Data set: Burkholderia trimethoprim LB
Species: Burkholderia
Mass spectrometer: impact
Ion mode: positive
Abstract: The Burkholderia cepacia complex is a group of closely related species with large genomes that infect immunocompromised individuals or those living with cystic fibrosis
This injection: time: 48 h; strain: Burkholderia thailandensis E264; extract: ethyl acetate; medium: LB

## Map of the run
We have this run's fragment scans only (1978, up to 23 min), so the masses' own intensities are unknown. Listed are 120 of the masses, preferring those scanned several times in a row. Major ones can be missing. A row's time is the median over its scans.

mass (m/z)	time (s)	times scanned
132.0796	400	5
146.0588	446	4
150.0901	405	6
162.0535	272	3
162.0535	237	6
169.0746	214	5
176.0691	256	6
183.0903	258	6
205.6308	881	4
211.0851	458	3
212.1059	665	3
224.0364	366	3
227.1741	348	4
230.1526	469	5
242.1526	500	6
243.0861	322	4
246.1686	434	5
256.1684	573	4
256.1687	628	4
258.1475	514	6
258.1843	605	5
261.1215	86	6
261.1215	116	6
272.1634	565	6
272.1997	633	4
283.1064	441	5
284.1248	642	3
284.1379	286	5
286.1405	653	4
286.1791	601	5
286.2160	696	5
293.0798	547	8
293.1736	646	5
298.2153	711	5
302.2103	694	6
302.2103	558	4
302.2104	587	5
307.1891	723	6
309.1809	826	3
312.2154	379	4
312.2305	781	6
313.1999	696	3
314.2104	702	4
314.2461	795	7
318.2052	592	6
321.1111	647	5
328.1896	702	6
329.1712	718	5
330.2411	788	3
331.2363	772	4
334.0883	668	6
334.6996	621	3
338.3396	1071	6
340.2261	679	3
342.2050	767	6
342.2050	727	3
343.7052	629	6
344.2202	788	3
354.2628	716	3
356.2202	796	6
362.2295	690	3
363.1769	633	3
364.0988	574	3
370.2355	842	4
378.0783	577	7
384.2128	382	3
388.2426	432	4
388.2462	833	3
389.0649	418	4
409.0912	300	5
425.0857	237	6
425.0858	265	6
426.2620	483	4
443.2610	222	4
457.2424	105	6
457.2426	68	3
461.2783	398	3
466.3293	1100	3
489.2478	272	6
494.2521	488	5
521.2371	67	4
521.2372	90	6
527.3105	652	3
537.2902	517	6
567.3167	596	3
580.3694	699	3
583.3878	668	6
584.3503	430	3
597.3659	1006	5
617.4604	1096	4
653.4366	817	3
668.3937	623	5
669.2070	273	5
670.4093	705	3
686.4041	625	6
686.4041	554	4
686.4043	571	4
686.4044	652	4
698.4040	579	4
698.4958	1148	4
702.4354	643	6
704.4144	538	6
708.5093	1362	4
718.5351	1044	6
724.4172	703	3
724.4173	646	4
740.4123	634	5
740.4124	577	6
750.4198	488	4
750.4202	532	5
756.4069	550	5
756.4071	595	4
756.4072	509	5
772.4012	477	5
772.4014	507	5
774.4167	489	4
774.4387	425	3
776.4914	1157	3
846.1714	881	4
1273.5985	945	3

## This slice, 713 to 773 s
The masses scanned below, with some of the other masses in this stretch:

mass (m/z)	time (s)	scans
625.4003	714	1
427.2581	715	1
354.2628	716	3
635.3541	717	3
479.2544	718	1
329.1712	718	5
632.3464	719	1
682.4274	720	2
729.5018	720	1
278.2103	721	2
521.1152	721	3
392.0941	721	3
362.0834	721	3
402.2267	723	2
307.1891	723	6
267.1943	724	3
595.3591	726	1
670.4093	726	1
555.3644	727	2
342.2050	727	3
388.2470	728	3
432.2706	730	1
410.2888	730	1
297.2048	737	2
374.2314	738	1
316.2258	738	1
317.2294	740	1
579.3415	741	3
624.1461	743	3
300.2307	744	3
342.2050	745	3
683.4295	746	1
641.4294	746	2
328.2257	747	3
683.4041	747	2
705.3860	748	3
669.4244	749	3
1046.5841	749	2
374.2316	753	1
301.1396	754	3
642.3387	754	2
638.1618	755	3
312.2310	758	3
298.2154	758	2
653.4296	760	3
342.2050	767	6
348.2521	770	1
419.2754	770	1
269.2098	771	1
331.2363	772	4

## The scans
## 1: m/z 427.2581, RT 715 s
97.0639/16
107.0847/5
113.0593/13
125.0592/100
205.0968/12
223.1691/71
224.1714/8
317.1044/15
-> Candidate ion formulas, none certain: C25H35N2O4+ 0.16. Small ions: 107.0847 C8H11+.

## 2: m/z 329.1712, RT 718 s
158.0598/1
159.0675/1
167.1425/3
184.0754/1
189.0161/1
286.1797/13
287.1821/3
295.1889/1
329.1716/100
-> The ion is C18H26NaO4+. This ion alone may not settle the call.

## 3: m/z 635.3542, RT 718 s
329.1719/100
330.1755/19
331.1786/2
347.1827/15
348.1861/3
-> Ion formula probably C36H52NaO8+. Estimated probability 0.64.

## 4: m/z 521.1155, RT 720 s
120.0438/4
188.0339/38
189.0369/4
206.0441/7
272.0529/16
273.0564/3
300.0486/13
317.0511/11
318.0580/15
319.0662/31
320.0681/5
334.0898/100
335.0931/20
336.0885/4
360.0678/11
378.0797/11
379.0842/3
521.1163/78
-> Ion formula probably C30H21N2O5S+. Estimated probability 0.66.
Assigned peaks: 521.1163 C30H21N2O5S+ precursor; 360.0678 C21H14NO3S+; 334.0898 C20H16NO2S+; 319.0662 C19H13NO2S+•; 318.0580 C19H12NO2S+; 317.0511 C19H11NO2S+•; 206.0441 C10H8NO4+; 188.0339 C10H6NO3+; 120.0438 C7H6NO+

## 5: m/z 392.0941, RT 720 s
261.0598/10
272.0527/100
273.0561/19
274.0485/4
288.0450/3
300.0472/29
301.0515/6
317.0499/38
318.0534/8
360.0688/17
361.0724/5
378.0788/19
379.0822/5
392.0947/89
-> Ion formula probably C22H18NO4S+. Estimated probability 0.50.
Assigned peaks: 392.0947 C22H18NO4S+ precursor; 378.0788 C21H16NO4S+ (loss of CH2); 360.0688 C21H14NO3S+ (loss of CH4O); 317.0499 C19H11NO2S+•; 300.0472 C19H10NOS+ (loss of C3H8O3); 272.0527 C18H10NS+; 261.0598 C17H11NS+•
Candidates for C22H17NO4S [M+H]+, with the chance of each: 0.09 COC(=O)C(C(=O)OC)c1cc2ccccc2cc1-c1nc2ccccc2s1; 0.08 dimethyl 1-dibenzothiophen-3-ylazepine-2,3-dicarboxylate, COC(=O)C1=C(C(=O)OC)N(c2ccc3c(c2)sc2ccccc23)C=CC=C1; 0.83 other

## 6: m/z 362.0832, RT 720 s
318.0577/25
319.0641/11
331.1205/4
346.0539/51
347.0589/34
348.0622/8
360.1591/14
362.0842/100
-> Candidate ion formulas, none certain: C15H17NNaO8+ 0.26; C10H21NO11P+ 0.16; C17H21BrN3O+ 0.12.

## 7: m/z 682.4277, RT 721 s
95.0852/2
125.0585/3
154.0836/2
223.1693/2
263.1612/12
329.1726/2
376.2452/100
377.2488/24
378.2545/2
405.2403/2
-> Candidate ion formulas, none certain: C40H60NO8+ 0.15.

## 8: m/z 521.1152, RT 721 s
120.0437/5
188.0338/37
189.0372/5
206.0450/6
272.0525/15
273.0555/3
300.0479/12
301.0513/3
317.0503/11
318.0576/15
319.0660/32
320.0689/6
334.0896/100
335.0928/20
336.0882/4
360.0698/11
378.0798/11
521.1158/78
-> Ion formula probably C30H21N2O5S+. Estimated probability 0.66.
Assigned peaks: 521.1158 C30H21N2O5S+ precursor; 334.0896 C20H16NO2S+; 319.0660 C19H13NO2S+•; 318.0576 C19H12NO2S+; 317.0503 C19H11NO2S+•; 300.0479 C19H10NOS+; 206.0450 C10H8NO4+; 188.0338 C10H6NO3+; 120.0437 C7H6NO+

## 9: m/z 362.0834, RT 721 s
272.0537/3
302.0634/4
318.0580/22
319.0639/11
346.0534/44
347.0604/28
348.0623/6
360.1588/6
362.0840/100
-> C21H16NO3S+; most likely C21H15NO3S as [M+H]+. No structure assigned. Estimated probability 0.72.
Assigned peaks: 362.0840 C21H16NO3S+ precursor; 347.0604 C20H13NO3S+•; 346.0534 C20H12NO3S+ (loss of CH4); 319.0639 C19H13NO2S+•; 318.0580 C19H12NO2S+ (loss of C2H4O); 302.0634 C19H12NOS+ (loss of C2H4O2)

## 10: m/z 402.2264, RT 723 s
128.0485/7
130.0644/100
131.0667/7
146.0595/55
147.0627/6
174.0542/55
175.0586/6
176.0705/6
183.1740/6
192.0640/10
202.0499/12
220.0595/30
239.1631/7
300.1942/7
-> Candidate ion formulas, none certain: C23H32NO5+ 0.57. If C23H32NO5+: assigned ions: 300.1942 C19H26NO2+, 239.1631 C14H23O3+, 220.0595 C11H10NO4+, 202.0499 C11H8NO3+, 192.0640 C10H10NO3+, 183.1740 C12H23O+, 176.0705 C10H10NO2+, 174.0542 C10H8NO2+, 146.0595 C9H8NO+, 130.0644 C9H8N+, 128.0485 C9H6N+.

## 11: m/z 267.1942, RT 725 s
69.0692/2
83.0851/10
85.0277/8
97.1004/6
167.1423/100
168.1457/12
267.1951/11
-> The ion is C16H27O3+. Estimated probability 0.97.
Assigned peaks: 267.1951 C16H27O3+ precursor; 167.1423 C11H19O+; 97.1004 C7H13+; 85.0277 C4H5O2+; 83.0851 C6H11+

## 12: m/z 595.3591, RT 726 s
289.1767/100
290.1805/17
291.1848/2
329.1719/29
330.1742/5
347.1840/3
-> C34H52NaO7+; most likely C34H52O7 as [M+Na]+. No structure assigned. Estimated probability 0.83.
Candidates for C34H52O7 [M+Na]+, with the chance of each: 0.12 CCCC(O)CCCCCCCc1cc(O)cc(O)c1C(=O)OC(CCC)CCCCCCc1cc(O)cc(O)c1 (in silico); 0.88 other

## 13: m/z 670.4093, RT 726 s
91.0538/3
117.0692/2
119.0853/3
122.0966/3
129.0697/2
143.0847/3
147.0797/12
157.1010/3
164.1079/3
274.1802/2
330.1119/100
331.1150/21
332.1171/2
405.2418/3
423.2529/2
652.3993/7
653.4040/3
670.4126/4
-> Candidate ion formulas, none certain: C42H56NO6+ 0.22.

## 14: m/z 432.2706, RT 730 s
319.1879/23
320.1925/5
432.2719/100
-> Ion formula probably C23H39NNaO5+. This ion alone may not settle the call. Estimated probability 0.81.

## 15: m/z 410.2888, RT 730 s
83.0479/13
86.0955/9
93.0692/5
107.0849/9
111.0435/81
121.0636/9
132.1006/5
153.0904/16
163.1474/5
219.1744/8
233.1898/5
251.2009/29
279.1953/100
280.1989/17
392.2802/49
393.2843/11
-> Ion formula probably C23H40NO5+. Estimated probability 0.83.
Assigned peaks: 392.2802 C23H38NO4+ (loss of H2O); 279.1953 C17H27O3+; 251.2009 C16H27O2+; 233.1898 C16H25O+; 219.1744 C15H23O+; 163.1474 C12H19+; 153.0904 C9H13O2+; 132.1006 C6H14NO2+; 121.0636 C8H9O+; 111.0435 C6H7O2+; 107.0849 C8H11+; 93.0692 C7H9+; 86.0955 C5H12N+; 83.0479 C5H7O+

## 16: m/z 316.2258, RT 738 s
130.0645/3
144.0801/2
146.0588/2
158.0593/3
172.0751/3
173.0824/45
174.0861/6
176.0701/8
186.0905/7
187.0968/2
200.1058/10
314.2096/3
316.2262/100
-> C20H30NO2+; most likely C20H29NO2 as [M+H]+. No structure assigned. Estimated probability 0.99. Class: Quinolines and derivatives.
Assigned peaks: 316.2262 C20H30NO2+ precursor; 200.1058 C13H14NO+; 186.0905 C12H12NO+; 176.0701 C10H10NO2+; 173.0824 C11H11NO+•; 172.0751 C11H10NO+; 158.0593 C10H8NO+; 146.0588 C9H8NO+; 144.0801 C10H10N+; 130.0645 C9H8N+
Candidates for C20H29NO2 [M+H]+, with the chance of each: 0.13 2-decyl-1-hydroxy-3-methylquinolin-4-one, CCCCCCCCCCc1c(C)c(=O)c2ccccc2n1O; 0.07 3-decyl-1-hydroxy-2-methylquinolin-4-one, CCCCCCCCCCc1c(C)n(O)c2ccccc2c1=O; 0.06 1-methoxy-3-methyl-2-nonylquinolin-4-one, CCCCCCCCCc1c(C)c(=O)c2ccccc2n1OC; 0.74 other

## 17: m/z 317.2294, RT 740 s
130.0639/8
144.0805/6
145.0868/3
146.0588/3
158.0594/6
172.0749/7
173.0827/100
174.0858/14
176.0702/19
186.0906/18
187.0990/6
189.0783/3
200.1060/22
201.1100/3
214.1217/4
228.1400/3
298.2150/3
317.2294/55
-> C20H30NO2+; most likely C20H29NO2 as [M+H]+. No structure assigned. Estimated probability 0.88. Class: Quinolines and derivatives. The selected precursor is its M+1 isotope peak.

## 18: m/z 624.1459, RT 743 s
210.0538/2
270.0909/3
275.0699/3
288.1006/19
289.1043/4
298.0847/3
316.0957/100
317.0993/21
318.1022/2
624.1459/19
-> Candidate ion formulas, none certain: C34H26NO11+ 0.18.

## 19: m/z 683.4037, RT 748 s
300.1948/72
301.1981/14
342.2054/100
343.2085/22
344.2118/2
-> Ion formula probably C42H55N2O6+. This ion alone may not settle the call. Estimated probability 0.72.
Assigned peaks: 342.2054 C21H28NO3+; 300.1948 C19H26NO2+

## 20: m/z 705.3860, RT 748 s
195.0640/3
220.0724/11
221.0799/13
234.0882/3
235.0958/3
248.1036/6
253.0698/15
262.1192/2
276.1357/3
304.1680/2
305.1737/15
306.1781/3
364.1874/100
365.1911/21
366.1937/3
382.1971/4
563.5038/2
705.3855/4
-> C42H54N2NaO6+; most likely C21H27NO3 as [2M+Na]+. No structure assigned. This ion alone may not settle the call. Estimated probability 0.82.
Assigned peaks: 705.3855 C42H54N2NaO6+ precursor; 305.1737 C18H25O4+; 253.0698 C12H13O6+; 221.0799 C12H13O4+; 220.0724 C13H11NNaO+

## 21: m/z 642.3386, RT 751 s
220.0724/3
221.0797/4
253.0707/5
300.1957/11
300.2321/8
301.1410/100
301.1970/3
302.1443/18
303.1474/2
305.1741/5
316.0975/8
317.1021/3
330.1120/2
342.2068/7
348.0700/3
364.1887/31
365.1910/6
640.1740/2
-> Candidate ion formulas, none certain: C32H53NO10P+ 0.23.

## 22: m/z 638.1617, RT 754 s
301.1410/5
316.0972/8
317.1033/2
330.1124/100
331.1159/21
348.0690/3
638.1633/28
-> Candidate ion formulas, none certain: C35H28NO11+ 0.15.

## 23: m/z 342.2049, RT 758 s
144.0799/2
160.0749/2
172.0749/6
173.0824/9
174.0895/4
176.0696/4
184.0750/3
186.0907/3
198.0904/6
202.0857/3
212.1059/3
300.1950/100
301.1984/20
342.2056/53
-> The ion is C21H28NO3+. Estimated probability 0.94.
Assigned peaks: 342.2056 C21H28NO3+ precursor; 300.1950 C19H26NO2+ (loss of C2H2O); 198.0904 C13H12NO+; 176.0696 C10H10NO2+; 172.0749 C11H10NO+

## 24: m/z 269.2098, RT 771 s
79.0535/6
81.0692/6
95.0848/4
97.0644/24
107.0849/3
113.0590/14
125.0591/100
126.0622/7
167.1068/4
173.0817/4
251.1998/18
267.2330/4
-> The ion is C16H29O3+. Estimated probability 0.99.
Assigned peaks: 251.1998 C16H27O2+ (loss of H2O); 125.0591 C7H9O2+; 113.0590 C6H9O2+; 97.0644 C6H9O+; 95.0848 C7H11+; 81.0692 C6H9+; 79.0535 C6H7+

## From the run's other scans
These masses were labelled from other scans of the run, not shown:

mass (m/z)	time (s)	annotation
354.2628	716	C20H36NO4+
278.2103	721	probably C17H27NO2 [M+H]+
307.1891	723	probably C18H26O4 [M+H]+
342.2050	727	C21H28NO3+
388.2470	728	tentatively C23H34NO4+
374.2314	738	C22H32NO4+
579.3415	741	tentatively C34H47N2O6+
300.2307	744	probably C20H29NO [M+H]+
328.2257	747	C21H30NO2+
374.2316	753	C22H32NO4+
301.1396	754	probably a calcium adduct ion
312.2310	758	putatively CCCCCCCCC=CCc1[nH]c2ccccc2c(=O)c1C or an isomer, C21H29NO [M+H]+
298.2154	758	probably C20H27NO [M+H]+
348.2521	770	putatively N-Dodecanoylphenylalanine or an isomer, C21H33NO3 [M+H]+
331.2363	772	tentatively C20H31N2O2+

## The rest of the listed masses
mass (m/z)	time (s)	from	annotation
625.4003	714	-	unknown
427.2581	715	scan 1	unknown
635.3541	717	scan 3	tentatively C36H52NaO8+
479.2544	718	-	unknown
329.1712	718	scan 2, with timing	probably [M+Na]+ of the molecule that gives 307.1891 (C18H26O4)
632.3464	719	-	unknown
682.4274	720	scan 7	unknown
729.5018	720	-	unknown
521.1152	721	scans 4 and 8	tentatively C30H21N2O5S+
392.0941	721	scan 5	tentatively C22H18NO4S+
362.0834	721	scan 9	probably C21H15NO3S [M+H]+
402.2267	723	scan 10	unknown
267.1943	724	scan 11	C16H27O3+
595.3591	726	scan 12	probably C34H52O7 [M+Na]+
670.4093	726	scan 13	unknown
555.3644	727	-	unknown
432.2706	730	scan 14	tentatively C23H39NNaO5+
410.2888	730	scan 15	tentatively C23H40NO5+
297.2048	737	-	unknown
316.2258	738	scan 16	probably C20H29NO2 [M+H]+
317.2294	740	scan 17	perhaps an isotope peak of C20H30NO2+
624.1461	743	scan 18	unknown
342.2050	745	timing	probably [M+H]+ of the molecule that gives 705.3860 (C21H27NO3)
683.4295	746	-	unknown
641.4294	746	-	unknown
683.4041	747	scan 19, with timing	probably [2M+H]+ of the molecule that gives 705.3860 (C21H27NO3)
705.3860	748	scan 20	probably C21H27NO3 [2M+Na]+
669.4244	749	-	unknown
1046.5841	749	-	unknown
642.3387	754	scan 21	unknown
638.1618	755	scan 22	unknown
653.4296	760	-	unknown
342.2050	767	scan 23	C21H28NO3+
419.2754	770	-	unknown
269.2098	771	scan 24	C16H29O3+

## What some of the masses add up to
- At 723 s, 2 masses probably come from one molecule, C18H26O4: 307.1891 [M+H]+ and 329.1712 [M+Na]+.
- At 748 s, 3 masses probably come from one molecule, C21H27NO3: 705.3860 [2M+Na]+, 342.2050 [M+H]+ and 683.4041 [2M+H]+.